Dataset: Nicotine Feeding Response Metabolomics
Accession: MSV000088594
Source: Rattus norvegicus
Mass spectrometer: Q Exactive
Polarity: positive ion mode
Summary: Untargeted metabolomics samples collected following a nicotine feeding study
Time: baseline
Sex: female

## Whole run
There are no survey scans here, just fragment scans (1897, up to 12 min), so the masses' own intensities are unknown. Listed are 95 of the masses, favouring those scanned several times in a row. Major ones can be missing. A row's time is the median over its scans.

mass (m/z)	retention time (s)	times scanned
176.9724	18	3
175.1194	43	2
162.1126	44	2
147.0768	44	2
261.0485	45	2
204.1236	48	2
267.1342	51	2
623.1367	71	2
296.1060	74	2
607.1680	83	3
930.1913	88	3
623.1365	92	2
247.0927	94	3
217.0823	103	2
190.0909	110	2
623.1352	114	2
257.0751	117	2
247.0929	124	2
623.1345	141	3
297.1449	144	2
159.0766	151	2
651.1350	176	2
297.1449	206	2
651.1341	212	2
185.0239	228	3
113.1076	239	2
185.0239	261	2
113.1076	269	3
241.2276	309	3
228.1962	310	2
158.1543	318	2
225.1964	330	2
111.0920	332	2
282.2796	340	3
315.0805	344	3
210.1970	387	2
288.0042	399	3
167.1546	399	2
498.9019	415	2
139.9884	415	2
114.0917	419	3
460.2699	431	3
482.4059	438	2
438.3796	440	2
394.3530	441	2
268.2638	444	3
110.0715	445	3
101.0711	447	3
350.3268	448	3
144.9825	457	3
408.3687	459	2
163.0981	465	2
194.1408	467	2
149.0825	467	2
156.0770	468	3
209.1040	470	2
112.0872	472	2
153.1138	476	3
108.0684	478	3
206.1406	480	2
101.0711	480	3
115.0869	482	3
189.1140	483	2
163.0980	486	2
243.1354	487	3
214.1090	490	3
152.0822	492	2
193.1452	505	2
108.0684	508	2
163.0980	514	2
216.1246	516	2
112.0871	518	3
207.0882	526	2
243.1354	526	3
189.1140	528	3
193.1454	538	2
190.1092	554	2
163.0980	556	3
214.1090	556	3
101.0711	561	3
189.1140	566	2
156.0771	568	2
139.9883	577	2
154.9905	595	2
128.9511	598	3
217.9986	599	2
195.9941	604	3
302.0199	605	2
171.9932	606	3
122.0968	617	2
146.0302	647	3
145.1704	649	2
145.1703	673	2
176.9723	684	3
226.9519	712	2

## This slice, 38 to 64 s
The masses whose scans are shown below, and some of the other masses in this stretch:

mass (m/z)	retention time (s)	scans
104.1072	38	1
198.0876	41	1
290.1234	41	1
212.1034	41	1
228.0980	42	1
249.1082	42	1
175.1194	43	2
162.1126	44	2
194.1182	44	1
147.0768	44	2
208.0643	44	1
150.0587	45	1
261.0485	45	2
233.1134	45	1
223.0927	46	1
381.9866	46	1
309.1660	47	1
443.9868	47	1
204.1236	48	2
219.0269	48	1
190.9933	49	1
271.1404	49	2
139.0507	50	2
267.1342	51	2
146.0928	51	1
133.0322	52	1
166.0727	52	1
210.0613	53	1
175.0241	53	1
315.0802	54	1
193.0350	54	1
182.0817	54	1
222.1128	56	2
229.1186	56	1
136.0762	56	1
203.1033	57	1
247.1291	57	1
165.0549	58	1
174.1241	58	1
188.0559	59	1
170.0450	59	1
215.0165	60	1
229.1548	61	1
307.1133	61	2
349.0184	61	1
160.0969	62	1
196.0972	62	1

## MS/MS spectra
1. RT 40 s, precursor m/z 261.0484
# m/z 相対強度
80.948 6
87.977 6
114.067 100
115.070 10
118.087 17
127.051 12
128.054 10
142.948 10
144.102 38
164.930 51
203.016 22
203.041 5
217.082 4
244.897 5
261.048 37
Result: By mass alone: 127.051 C5H7N2O2+, 114.067 C4H8N3O+. No formula scored well. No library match.

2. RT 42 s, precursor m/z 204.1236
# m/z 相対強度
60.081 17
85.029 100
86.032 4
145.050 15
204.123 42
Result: Acetylcarnitine, C9H18NO4, [M]+, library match (level 2). SMILES CC(=O)OC(CC(=O)O)C[N+](C)(C)C.
Peaks: 60.081 C3H10N+ protonated trimethylamine; 85.029 C4H5O2+ acylcarnitine marker; 145.050 C6H9O4+ loss of C3H9N; 204.123 C9H18NO4+ (precursor)

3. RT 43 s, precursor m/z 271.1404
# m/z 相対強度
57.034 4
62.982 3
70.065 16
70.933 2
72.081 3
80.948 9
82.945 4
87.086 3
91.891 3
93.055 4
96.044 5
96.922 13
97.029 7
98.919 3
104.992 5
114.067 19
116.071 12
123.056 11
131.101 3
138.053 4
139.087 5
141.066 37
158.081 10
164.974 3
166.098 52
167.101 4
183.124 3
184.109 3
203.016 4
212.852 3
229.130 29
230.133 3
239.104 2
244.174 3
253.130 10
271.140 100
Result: Ion C11H19N4O4+, likely [M+H]+ of C11H18N4O4; structure open. Estimated probability 0.98. Likely class: Carboxylic acids and derivatives.
Candidates for C11H18N4O4 [M+H]+, with the chance of each: CC(=O)NC(CCCN=C1NC(=O)C(C)N1)C(=O)O (in silico) 0.20; not listed 0.80
Peaks: 57.034 C3H5O+; 70.065 C4H8N+; 72.081 C4H10N+; 93.055 C3H9O3+; 96.044 C5H6NO+; 97.029 C5H5O2+; 114.067 C4H8N3O+; 116.071 C5H10NO2+; 123.056 C6H7N2O+; 139.087 C7H11N2O+; 141.066 C6H9N2O2+; 158.081 C7H12NO3+; 166.098 C8H12N3O+; 183.124 C8H15N4O+ loss of C3H4O3; 184.109 C8H14N3O2+ loss of C3H5NO2; 229.130 C9H17N4O3+ loss of C2H2O; 253.130 C11H17N4O3+ loss of H2O; 271.140 C11H19N4O4+ (precursor)

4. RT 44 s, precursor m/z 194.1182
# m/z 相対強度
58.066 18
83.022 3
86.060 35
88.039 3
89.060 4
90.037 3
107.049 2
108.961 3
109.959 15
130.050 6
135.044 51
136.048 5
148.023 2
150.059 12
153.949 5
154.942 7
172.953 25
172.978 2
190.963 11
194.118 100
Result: Best ion formula, uncertain: C11H16NO2+. Estimated probability 0.77.
Peaks: 58.066 C3H8N+; 86.060 C4H8NO+; 88.039 C3H6NO2+; 107.049 C7H7O+ loss of C4H9NO; 135.044 C8H7O2+ loss of C3H9N; 194.118 C11H16NO2+ (precursor)

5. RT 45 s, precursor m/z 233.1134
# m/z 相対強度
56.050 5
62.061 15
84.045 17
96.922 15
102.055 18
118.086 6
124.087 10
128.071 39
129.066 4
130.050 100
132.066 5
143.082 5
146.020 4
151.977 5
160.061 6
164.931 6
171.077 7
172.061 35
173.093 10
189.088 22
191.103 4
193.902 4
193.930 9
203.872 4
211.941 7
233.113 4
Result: Ion C9H17N2O5+, likely [M+H]+ of C9H16N2O5; structure open. Estimated probability 0.95.
Candidates for C9H16N2O5 [M+H]+, with the chance of each: 2-acetamido-5-(2-hydroxyethylamino)-5-oxopentanoic acid, CC(=O)NC(CCC(=O)NCCO)C(=O)O (in silico) 0.12; not listed 0.88
Peaks: 56.050 C3H6N+; 62.061 C2H8NO+; 84.045 C4H6NO+; 102.055 C4H8NO2+; 118.086 C5H12NO2+; 128.071 C6H10NO2+; 129.066 C5H9N2O2+; 130.050 C5H8NO3+; 132.066 C5H10NO3+; 143.082 C6H11N2O2+ loss of C3H6O3; 160.061 C6H10NO4+ loss of C3H7NO; 171.077 C7H11N2O3+ loss of C2H6O2; 172.061 C7H10NO4+ loss of C2H7NO; 173.093 C7H13N2O3+ loss of C2H4O2; 189.088 C7H13N2O4+ loss of C2H4O; 191.103 C7H15N2O4+ loss of C2H2O; 233.113 C9H17N2O5+ (precursor)

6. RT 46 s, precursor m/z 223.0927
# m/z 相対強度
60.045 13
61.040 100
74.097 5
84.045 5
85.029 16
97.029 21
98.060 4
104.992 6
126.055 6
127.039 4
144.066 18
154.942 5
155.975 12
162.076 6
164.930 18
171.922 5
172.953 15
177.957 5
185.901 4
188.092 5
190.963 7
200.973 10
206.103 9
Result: Ion C7H15N2O6+, likely [M+H]+ of C7H14N2O6; structure open. Estimated probability 0.93.
Candidates for C7H14N2O6 [M+H]+, with the chance of each: NC(=O)NC1OC(CO)C(O)C(O)C1O 0.49; not listed 0.51
Peaks: 60.045 C2H6NO+; 74.097 C4H12N+; 84.045 C4H6NO+; 85.029 C4H5O2+; 97.029 C5H5O2+; 98.060 C5H8NO+; 126.055 C6H8NO2+; 127.039 C6H7O3+; 144.066 C6H10NO3+ loss of CH5NO3; 162.076 C6H12NO4+ loss of CH3NO2

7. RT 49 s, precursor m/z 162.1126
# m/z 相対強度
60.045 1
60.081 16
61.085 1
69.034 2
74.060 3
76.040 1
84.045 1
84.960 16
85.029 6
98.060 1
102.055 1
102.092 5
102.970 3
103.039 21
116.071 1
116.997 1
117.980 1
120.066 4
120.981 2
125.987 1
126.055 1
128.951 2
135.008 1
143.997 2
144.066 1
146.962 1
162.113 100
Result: Composition C7H16NO3+; not identified further. Estimated probability 1.00. Likely class: Organonitrogen compounds.
Peaks: 60.045 C2H6NO+; 60.081 C3H10N+; 69.034 C4H5O+; 74.060 C3H8NO+ loss of C4H8O2; 76.040 C2H6NO2+ loss of C5H10O; 84.045 C4H6NO+; 85.029 C4H5O2+; 98.060 C5H8NO+; 102.055 C4H8NO2+ loss of C3H8O; 102.092 C5H12NO+ loss of C2H4O2; 103.039 C4H7O3+ loss of C3H9N; 116.071 C5H10NO2+ loss of C2H6O; 120.066 C4H10NO3+ loss of C3H6; 162.113 C7H16NO3+ (precursor)

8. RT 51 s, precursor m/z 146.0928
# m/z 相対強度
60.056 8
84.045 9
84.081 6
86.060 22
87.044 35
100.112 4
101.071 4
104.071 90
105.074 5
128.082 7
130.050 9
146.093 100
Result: Ion C5H12N3O2+, likely [M+H]+ of C5H11N3O2; structure open. Estimated probability 0.97.
Candidates for C5H11N3O2 [M+H]+, with the chance of each: 4-guanidinobutanoic acid, NC(N)=NCCCC(=O)O 0.22; not listed 0.78
Peaks: 84.045 C4H6NO+ loss of CH6N2O; 86.060 C4H8NO+ loss of CH4N2O; 87.044 C4H7O2+ loss of CH5N3; 101.071 C4H9N2O+ loss of CH3NO; 104.071 C4H10NO2+ loss of CH2N2; 128.082 C5H10N3O+ loss of H2O; 146.093 C5H12N3O2+ (precursor)

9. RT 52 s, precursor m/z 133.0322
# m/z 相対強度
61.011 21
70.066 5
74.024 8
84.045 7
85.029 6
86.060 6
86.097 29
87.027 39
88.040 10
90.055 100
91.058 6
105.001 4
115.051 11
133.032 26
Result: Losses from the precursor: CH2O2 to 87.027. By mass alone: 85.029 C4H5O2+. No formula scored well. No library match.

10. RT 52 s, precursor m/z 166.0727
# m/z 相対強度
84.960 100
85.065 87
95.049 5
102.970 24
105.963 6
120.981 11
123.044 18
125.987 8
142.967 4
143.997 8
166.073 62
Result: Best ion formula, uncertain: C6H8N5O+. The call may need more than this one scan. Much of the strong signal is not assigned to this ion.

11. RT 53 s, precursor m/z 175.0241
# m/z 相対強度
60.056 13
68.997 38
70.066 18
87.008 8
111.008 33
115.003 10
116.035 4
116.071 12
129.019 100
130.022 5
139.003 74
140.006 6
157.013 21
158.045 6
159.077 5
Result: Losses from the precursor: H2O to 157.013, 2 H2O to 139.003, CH2O2 to 129.019, CH2O2 + H2O to 111.008. By mass alone: 157.013 C6H5O5+, 129.019 C5H5O4+, 115.003 C4H3O4+, 111.008 C5H3O3+, 87.008 C3H3O3+. No formula scored well. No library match.

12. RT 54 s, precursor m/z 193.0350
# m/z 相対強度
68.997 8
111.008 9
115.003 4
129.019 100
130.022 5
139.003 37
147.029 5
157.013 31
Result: Citric acid, C6H8O7, [M+H]+, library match (level 2). SMILES O=C(O)CC(O)(CC(=O)O)C(=O)O.
Peaks: 68.997 C3HO2+; 111.008 C5H3O3+; 115.003 C4H3O4+ loss of C2H6O3; 129.019 C5H5O4+ loss of CH2O2 + H2O; 147.029 C5H7O5+ loss of CH2O2; 157.013 C6H5O5+ loss of 2 H2O

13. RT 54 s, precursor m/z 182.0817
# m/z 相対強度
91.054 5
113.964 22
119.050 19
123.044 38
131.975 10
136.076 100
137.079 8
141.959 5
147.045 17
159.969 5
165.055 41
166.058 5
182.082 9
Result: C9H11NO3, seen as [M+H]+. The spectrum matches Tyrosine, NC(Cc1ccc(O)cc1)C(=O)O (MSI level 2).
Peaks: 91.054 C7H7+ loss of C2H5NO3; 119.050 C8H7O+ loss of CH5NO2; 123.044 C7H7O2+ loss of C2H5NO; 136.076 C8H10NO+ loss of CH2O2; 147.045 C9H7O2+ loss of H2O + NH3; 165.055 C9H9O3+ loss of NH3; 182.082 C9H12NO3+ (precursor)

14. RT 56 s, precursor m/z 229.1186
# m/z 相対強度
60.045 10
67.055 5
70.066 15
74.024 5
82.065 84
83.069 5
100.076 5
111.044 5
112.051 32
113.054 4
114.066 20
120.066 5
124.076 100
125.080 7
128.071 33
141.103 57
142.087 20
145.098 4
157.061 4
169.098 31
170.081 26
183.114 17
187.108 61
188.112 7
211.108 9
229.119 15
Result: Composition C10H17N2O4+; not identified further. Estimated probability 0.96. Likely class: Carboxylic acids and derivatives.
Peaks: 60.045 C2H6NO+; 67.055 C5H7+; 70.066 C4H8N+; 74.024 C2H4NO2+; 82.065 C5H8N+; 100.076 C5H10NO+; 111.044 C6H7O2+; 120.066 C4H10NO3+; 124.076 C7H10NO+; 128.071 C6H10NO2+; 141.103 C7H13N2O+ loss of C3H4O3; 142.087 C7H12NO2+ loss of C3H5NO2; 145.098 C6H13N2O2+ loss of C4H4O2; 157.061 C6H9N2O3+ loss of C4H8O; 169.098 C8H13N2O2+ loss of C2H4O2; 170.081 C8H12NO3+ loss of C2H5NO; 183.114 C9H15N2O2+ loss of CH2O2; 187.108 C8H15N2O3+ loss of C2H2O; 211.108 C10H15N2O3+ loss of H2O; 229.119 C10H17N2O4+ (precursor)

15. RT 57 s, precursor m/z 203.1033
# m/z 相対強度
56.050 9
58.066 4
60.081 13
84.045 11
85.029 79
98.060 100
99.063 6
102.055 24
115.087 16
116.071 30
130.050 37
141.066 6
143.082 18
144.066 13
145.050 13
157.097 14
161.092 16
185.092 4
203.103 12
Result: Composition C8H15N2O4+; not identified further. Estimated probability 1.00.
Peaks: 56.050 C3H6N+; 58.066 C3H8N+; 60.081 C3H10N+; 84.045 C4H6NO+; 85.029 C4H5O2+; 98.060 C5H8NO+; 102.055 C4H8NO2+; 115.087 C5H11N2O+ loss of C3H4O3; 116.071 C5H10NO2+ loss of C3H5NO2; 130.050 C5H8NO3+ loss of C3H7NO; 141.066 C6H9N2O2+ loss of C2H6O2; 143.082 C6H11N2O2+ loss of C2H4O2; 144.066 C6H10NO3+ loss of C2H5NO; 145.050 C6H9O4+ loss of C2H6N2; 157.097 C7H13N2O2+ loss of CH2O2; 161.092 C6H13N2O3+ loss of C2H2O; 185.092 C8H13N2O3+ loss of H2O; 203.103 C8H15N2O4+ (precursor)

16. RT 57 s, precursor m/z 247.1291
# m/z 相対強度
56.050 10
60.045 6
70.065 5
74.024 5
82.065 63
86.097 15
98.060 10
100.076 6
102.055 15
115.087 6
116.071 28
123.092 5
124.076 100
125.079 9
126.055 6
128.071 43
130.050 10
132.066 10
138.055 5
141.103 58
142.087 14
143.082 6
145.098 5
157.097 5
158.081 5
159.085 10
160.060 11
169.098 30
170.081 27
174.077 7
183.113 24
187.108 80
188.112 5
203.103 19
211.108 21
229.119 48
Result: Ion C10H19N2O5+, likely [M+H]+ of C10H18N2O5; structure open. Estimated probability 0.92. Likely class: Carboxylic acids and derivatives.
Candidates for C10H18N2O5 [M+H]+, with the chance of each: CC(=O)NCC(O)CCC(NC(C)=O)C(=O)O (in silico) 0.13; not listed 0.87
Peaks: 56.050 C3H6N+; 60.045 C2H6NO+; 70.065 C4H8N+; 74.024 C2H4NO2+; 82.065 C5H8N+; 86.097 C5H12N+; 98.060 C5H8NO+; 100.076 C5H10NO+; 102.055 C4H8NO2+; 115.087 C5H11N2O+; 116.071 C5H10NO2+; 123.092 C7H11N2+; 124.076 C7H10NO+; 126.055 C6H8NO2+; 128.071 C6H10NO2+; 130.050 C5H8NO3+; 132.066 C5H10NO3+; 138.055 C7H8NO2+; 141.103 C7H13N2O+; 142.087 C7H12NO2+; 143.082 C6H11N2O2+; 145.098 C6H13N2O2+; 157.097 C7H13N2O2+ loss of C3H6O3; 158.081 C7H12NO3+ loss of C3H7NO2; 160.060 C6H10NO4+ loss of C4H9NO; 169.098 C8H13N2O2+ loss of C2H6O3; 170.081 C8H12NO3+ loss of C2H7NO2; 174.077 C7H12NO4+ loss of C3H7NO; 183.113 C9H15N2O2+ loss of CH2O2 + H2O; 187.108 C8H15N2O3+ loss of C2H4O2; 203.103 C8H15N2O4+ loss of C2H4O; 211.108 C10H15N2O3+ loss of 2 H2O; 229.119 C10H17N2O4+ loss of H2O

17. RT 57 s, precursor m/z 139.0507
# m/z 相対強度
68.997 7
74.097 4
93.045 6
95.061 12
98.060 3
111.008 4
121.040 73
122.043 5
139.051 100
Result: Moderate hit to Urocanic acid, O=C(O)C=Cc1c[nH]cn1; C6H6N2O2 as [M+H]+. The formula is firmer than the structure.
Peaks: 93.045 C5H5N2+ loss of CH2O2; 95.061 C5H7N2+ loss of CO2; 121.040 C6H5N2O+ loss of H2O; 139.051 C6H7N2O2+ (precursor)

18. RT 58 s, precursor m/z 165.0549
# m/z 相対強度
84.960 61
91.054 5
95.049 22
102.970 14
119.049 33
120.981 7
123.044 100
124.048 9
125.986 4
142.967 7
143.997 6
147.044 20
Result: Comes out with scan 13, and together they fit one molecule, C9H11NO3, as [M+H]+ there and [M+H-NH3]+ here. The ion is then C9H9O3+.
Peaks: 91.054 C7H7+ loss of C2H2O3; 95.049 C6H7O+ loss of C3H2O2; 119.049 C8H7O+ loss of CH2O2; 123.044 C7H7O2+ loss of C2H2O; 147.044 C9H7O2+ loss of H2O

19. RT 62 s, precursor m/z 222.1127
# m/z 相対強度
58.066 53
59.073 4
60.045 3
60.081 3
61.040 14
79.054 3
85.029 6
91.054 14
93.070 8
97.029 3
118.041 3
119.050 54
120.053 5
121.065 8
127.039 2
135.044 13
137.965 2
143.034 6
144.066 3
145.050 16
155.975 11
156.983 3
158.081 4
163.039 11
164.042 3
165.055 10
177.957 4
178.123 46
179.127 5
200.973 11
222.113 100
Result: Composition C12H16NO3+; not identified further. Estimated probability 1.00.
Peaks: 58.066 C3H8N+; 60.045 C2H6NO+; 60.081 C3H10N+; 79.054 C6H7+; 85.029 C4H5O2+; 91.054 C7H7+; 93.070 C7H9+; 97.029 C5H5O2+; 119.050 C8H7O+; 121.065 C8H9O+; 127.039 C6H7O3+ loss of C6H9N; 135.044 C8H7O2+ loss of C4H9NO; 144.066 C6H10NO3+ loss of C6H6; 158.081 C7H12NO3+ loss of C5H4; 163.039 C9H7O3+ loss of C3H9N; 165.055 C9H9O3+ loss of C3H7N; 178.123 C11H16NO+ loss of CO2; 222.113 C12H16NO3+ (precursor)

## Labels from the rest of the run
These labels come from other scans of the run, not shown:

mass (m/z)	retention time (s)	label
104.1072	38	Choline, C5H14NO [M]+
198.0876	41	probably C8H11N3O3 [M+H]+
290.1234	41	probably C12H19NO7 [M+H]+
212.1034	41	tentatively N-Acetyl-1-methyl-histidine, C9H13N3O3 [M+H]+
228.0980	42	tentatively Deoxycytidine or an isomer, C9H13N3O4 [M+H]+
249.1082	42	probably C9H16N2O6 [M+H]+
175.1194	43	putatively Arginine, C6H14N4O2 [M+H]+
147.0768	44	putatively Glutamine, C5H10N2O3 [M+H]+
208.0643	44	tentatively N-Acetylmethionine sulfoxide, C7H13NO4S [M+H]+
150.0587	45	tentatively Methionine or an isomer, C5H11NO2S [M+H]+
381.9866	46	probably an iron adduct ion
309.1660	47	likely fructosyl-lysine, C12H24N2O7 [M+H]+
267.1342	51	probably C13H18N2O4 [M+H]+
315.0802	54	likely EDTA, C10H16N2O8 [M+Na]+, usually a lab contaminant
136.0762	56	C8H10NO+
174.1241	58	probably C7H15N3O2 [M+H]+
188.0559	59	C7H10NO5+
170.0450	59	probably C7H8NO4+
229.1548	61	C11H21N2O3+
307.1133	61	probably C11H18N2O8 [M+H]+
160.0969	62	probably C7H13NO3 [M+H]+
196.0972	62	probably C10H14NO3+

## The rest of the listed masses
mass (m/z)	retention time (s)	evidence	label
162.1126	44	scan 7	C7H16NO3+
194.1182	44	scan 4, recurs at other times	tentatively C11H16NO2+ (perhaps background, or a peak's tail)
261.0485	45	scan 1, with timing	probably [M+K]+ of the molecule that gives 223.0927 (C7H14N2O6)
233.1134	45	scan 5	probably C9H16N2O5 [M+H]+
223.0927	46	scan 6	probably C7H14N2O6 [M+H]+
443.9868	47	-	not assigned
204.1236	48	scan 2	putatively Acetylcarnitine, C9H18NO4 [M]+
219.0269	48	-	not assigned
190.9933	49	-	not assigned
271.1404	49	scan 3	probably C11H18N4O4 [M+H]+
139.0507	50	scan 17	tentatively Urocanic acid or an isomer, C6H6N2O2 [M+H]+
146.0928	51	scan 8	probably C5H11N3O2 [M+H]+
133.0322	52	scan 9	not assigned
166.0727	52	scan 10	tentatively C6H8N5O+ (the spectrum may be mixed)
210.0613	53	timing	probably [M+NH4]+ of the molecule that gives 193.0350 (putatively Citric acid)
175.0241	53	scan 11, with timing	probably [M+H-H2O]+ of the molecule that gives 193.0350 (putatively Citric acid)
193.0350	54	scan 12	putatively Citric acid, C6H8O7 [M+H]+
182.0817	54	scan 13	putatively Tyrosine, C9H11NO3 [M+H]+
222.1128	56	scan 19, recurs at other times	C12H16NO3+ (perhaps background, or a peak's tail)
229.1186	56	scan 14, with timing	probably [M+H-H2O]+ of the molecule that gives 247.1291 (C10H18N2O5)
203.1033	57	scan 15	C8H15N2O4+
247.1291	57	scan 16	probably C10H18N2O5 [M+H]+
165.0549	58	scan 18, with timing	probably [M+H-NH3]+ of the molecule that gives 182.0817 (putatively Tyrosine)
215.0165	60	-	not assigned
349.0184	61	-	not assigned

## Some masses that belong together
- At 46 s, 2 masses probably come from one molecule, C7H14N2O6: 223.0927 [M+H]+ and 261.0485 [M+K]+.
- At 54 s, 3 masses probably come from one molecule, putatively Citric acid (C6H8O7): 193.0350 [M+H]+, 210.0613 [M+NH4]+ and 175.0241 [M+H-H2O]+.
- At 54 s, 2 masses probably come from one molecule, putatively Tyrosine (C9H11NO3): 182.0817 [M+H]+ and 165.0549 [M+H-NH3]+.
- At 57 s, 2 masses probably come from one molecule, C10H18N2O5: 247.1291 [M+H]+ and 229.1186 [M+H-H2O]+.